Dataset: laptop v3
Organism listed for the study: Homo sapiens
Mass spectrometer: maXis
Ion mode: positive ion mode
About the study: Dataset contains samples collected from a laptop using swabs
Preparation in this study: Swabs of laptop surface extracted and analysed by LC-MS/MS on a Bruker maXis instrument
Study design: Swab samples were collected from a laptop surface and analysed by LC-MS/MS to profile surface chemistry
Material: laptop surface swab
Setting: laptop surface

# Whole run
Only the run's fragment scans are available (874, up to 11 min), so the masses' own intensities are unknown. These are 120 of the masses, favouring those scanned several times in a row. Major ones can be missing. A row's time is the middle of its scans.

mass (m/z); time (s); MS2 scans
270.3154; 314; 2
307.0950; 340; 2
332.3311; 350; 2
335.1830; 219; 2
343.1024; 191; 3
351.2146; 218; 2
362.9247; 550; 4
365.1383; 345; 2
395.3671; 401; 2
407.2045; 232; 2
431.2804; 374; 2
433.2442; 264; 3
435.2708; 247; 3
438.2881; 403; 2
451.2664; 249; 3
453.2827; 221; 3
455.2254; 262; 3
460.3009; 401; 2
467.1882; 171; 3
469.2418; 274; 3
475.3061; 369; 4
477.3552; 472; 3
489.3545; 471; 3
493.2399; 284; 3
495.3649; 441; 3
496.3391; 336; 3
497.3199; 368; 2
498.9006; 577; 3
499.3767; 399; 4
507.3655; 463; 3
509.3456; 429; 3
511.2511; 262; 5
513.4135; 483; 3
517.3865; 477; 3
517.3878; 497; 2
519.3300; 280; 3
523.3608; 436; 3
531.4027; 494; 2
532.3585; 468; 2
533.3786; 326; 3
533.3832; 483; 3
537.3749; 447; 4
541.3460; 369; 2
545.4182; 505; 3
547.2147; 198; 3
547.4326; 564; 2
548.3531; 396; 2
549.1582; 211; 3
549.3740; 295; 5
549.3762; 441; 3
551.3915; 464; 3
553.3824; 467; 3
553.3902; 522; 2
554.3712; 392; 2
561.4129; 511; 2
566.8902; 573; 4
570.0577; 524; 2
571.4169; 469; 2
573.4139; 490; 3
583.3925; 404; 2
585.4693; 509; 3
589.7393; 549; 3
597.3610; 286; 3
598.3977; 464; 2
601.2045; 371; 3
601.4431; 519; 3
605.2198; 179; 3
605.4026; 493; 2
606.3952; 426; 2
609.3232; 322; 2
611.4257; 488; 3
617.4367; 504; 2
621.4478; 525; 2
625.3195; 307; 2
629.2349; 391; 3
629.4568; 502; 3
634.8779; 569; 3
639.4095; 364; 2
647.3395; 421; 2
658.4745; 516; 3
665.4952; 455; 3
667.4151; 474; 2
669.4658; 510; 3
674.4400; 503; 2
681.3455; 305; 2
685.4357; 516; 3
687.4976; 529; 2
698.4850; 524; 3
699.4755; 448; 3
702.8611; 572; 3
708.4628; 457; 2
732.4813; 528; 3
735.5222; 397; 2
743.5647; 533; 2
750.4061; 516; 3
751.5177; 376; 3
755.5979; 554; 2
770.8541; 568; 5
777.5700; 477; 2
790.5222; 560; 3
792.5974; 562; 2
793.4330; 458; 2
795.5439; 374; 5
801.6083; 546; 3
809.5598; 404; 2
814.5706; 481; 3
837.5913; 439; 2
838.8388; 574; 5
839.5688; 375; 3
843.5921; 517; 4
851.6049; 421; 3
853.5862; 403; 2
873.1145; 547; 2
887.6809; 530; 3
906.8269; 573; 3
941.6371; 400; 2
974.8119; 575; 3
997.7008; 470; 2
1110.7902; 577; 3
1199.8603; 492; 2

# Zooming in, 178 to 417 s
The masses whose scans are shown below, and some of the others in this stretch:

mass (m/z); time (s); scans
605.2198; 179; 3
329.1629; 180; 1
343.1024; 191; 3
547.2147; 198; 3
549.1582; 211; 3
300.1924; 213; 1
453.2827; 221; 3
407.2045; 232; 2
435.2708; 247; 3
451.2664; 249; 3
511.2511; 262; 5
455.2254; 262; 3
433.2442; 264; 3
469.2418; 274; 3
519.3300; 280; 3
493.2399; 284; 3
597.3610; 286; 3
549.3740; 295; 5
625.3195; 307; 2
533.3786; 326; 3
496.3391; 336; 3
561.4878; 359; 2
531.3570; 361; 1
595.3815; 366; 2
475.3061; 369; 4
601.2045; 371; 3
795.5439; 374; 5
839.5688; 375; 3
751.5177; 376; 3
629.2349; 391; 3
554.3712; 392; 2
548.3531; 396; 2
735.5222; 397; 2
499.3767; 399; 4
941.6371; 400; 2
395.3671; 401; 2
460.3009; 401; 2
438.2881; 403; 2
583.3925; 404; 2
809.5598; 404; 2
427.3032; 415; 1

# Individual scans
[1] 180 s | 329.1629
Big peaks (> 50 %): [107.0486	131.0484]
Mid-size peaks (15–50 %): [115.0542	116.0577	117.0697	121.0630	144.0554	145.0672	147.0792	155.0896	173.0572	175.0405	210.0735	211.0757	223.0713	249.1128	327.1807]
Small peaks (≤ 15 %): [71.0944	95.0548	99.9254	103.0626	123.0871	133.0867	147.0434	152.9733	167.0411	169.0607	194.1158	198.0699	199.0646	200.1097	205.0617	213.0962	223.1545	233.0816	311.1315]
Low-mass fragments fit 133.0867 C6H13O3+, 117.0697 C9H9+, 115.0542 C9H7+.

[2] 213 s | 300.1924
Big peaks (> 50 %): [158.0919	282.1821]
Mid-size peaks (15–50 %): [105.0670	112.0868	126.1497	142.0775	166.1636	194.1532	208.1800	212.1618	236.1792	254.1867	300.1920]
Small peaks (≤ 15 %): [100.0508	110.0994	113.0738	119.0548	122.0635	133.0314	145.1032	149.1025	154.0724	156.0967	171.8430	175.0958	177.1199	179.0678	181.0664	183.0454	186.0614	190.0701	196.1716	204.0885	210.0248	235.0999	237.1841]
Mass differences fit H2O to 282.1821, CH2O2 to 254.1867. Low-mass fragments fit 158.0919 C6H12N3O2+.

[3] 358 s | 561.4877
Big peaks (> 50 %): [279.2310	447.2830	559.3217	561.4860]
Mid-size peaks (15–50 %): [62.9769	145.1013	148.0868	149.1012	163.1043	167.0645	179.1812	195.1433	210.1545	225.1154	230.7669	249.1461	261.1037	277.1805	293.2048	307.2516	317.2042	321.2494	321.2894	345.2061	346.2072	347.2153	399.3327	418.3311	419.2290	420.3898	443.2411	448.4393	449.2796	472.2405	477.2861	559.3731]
Best ion formula, uncertain: C36H65O4+. The call may need more than this one scan. Some main peaks are unassigned, so the spectrum may be mixed.

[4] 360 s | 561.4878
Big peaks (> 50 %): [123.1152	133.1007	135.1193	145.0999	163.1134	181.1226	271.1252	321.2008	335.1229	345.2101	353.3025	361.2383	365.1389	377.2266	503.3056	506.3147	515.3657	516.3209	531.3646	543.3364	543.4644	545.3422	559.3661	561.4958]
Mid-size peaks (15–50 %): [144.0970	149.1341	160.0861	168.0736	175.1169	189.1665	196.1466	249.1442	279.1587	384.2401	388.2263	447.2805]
Best ion formula, uncertain: C36H65O4+. Some main peaks are unassigned, so the spectrum may be mixed.

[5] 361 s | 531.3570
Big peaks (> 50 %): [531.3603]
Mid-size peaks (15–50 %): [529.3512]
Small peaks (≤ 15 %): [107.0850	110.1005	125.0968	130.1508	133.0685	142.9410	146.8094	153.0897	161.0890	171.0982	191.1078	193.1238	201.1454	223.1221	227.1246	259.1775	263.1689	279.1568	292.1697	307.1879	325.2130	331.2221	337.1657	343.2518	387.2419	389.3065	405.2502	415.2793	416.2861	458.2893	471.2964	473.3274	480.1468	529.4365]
Low-mass fragments fit 125.0968 C8H13O+, 107.0850 C8H11+.

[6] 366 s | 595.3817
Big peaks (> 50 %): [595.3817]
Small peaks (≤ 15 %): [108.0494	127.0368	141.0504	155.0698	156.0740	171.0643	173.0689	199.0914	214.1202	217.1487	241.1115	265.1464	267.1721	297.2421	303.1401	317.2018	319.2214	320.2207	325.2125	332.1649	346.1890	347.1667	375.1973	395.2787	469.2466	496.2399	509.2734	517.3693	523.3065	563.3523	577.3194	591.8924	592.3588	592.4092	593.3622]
Ion formula C31H56NaO9+; adduct and structure open. A better scan would help confirm this.

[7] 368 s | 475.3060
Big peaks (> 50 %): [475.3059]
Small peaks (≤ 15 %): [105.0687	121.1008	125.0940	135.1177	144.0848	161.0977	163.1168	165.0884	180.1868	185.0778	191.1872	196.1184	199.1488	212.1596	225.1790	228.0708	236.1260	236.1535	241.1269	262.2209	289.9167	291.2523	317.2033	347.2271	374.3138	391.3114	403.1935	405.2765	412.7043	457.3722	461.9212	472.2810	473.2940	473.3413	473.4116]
Best ion formula, uncertain: C28H43O6+.

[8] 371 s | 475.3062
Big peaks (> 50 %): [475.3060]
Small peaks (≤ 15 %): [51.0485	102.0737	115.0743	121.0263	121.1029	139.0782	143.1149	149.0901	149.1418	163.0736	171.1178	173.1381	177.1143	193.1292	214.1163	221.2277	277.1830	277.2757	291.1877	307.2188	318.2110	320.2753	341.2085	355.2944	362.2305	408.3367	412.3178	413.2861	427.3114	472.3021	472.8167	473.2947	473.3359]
Best ion formula, uncertain: C28H43O6+. A better scan would help confirm this.

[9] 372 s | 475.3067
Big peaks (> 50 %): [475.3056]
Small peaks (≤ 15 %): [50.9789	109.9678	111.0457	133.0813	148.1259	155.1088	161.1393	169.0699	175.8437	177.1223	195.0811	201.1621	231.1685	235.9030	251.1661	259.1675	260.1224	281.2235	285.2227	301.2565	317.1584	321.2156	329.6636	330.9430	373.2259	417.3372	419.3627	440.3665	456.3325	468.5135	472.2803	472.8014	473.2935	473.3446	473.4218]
Best ion formula, uncertain: C28H43O6+. A better scan would help confirm this.

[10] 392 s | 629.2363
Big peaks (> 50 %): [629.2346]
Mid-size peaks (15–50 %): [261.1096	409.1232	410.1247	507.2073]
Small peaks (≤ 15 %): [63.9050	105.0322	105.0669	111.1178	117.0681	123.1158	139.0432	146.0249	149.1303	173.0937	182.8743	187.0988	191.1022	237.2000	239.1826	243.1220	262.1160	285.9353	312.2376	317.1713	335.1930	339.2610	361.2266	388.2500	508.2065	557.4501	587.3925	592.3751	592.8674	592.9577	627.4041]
Low-mass fragments fit 111.1178 C8H15+.

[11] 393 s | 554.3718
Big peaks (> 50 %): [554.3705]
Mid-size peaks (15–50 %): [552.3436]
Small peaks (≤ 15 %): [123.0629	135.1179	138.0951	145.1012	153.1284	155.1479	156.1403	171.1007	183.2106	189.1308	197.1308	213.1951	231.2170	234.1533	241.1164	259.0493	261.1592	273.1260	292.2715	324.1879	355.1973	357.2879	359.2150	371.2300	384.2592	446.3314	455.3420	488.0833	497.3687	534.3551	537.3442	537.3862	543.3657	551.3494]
Mass differences fit NH3 to 537.3442. Low-mass fragments fit 145.1012 C11H13+.

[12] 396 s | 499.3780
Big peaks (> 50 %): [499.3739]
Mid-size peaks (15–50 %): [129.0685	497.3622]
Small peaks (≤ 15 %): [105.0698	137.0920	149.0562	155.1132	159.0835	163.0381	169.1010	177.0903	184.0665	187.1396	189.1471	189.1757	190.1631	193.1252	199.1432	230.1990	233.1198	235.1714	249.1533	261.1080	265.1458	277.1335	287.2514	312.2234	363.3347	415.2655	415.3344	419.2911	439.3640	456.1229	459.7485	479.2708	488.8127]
Low-mass fragments fit 169.1010 C13H13+, 105.0698 C8H9+.

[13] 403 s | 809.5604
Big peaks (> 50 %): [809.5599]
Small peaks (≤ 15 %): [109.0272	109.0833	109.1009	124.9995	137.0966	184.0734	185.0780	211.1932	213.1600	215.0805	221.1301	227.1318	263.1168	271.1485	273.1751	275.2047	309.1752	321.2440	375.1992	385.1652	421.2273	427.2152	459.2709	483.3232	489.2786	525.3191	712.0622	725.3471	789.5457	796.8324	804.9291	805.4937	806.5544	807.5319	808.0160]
Low-mass fragments fit 137.0966 C9H13O+, 109.1009 C8H13+.

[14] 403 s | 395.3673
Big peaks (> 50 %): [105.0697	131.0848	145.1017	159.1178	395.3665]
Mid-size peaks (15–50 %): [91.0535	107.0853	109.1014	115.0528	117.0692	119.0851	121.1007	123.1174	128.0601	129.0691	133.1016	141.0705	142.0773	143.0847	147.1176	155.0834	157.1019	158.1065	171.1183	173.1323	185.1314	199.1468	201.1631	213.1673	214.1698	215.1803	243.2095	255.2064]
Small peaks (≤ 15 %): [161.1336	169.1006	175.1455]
Likely formula C29H50O2 ([M+H-2H2O]+, ion C29H47+). Confidence 0.83. Likely class: Steroids and steroid derivatives.
Peak formulas, by exact mass:
- m/z 91.0535 C7H7+
- m/z 105.0697 C8H9+
- m/z 107.0853 C8H11+
- m/z 109.1014 C8H13+
- m/z 117.0692 C9H9+
- m/z 119.0851 C9H11+
- m/z 121.1007 C9H13+
- m/z 123.1174 C9H15+
- m/z 129.0691 C10H9+
- m/z 131.0848 C10H11+
- m/z 133.1016 C10H13+
- m/z 141.0705 C11H9+
- m/z 142.0773 C11H10+•
- m/z 143.0847 C11H11+
- m/z 145.1017 C11H13+
- m/z 147.1176 C11H15+
- m/z 157.1019 C12H13+
- m/z 169.1006 C13H13+
- m/z 173.1323 C13H17+
- m/z 185.1314 C14H17+
- m/z 199.1468 C15H19+
- m/z 201.1631 C15H21+
- m/z 215.1803 C16H23+
- m/z 243.2095 C18H27+
- m/z 395.3665 precursor

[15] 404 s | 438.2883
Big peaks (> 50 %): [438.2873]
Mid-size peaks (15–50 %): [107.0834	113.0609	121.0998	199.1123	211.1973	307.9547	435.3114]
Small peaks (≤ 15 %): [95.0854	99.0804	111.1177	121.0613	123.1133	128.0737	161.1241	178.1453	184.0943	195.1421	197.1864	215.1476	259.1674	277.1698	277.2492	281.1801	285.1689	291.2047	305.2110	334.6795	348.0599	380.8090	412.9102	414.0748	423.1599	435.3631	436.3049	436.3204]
Low-mass fragments fit 111.1177 C8H15+, 95.0854 C7H11+.

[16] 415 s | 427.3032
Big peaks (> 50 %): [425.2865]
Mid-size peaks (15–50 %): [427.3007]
Unknown.

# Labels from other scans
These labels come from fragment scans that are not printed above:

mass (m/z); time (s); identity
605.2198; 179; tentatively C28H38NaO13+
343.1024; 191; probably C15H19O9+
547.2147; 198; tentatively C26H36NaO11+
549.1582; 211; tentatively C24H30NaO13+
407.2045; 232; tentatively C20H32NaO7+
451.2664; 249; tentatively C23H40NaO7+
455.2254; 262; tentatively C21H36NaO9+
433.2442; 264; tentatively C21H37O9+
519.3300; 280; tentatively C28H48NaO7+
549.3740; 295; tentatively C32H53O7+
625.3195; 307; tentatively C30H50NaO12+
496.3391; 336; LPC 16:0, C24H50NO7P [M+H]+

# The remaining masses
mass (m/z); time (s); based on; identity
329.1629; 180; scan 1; unassigned
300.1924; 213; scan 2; unassigned
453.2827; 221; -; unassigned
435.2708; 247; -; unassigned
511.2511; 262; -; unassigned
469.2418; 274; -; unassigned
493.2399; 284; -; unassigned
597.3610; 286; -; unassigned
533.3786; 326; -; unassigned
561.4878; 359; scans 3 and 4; tentatively C36H65O4+ (the spectrum may be mixed)
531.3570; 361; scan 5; unassigned
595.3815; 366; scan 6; probably C31H56NaO9+, in a PEG-type series, so probably a contaminant
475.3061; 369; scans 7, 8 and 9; tentatively C28H43O6+, in a PEG-type series, so probably a contaminant
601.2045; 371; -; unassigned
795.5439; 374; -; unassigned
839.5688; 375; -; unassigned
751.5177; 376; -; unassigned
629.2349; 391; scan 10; unassigned
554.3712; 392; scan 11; unassigned
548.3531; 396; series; probably a PEG-type polymer or detergent, one of a series with steps of C2H4O
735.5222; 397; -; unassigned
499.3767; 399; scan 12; unassigned
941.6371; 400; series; probably a PEG-type polymer or detergent, one of a series with steps of C2H4O
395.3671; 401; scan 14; probably C29H50O2 [M+H-2H2O]+
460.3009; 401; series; probably a PEG-type polymer or detergent, one of a series with steps of C2H4O
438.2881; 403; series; probably a PEG-type polymer or detergent, one of a series with steps of C2H4O
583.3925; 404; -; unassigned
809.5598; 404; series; probably a PEG-type polymer or detergent, one of a series with steps of C2H4O
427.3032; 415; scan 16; unassigned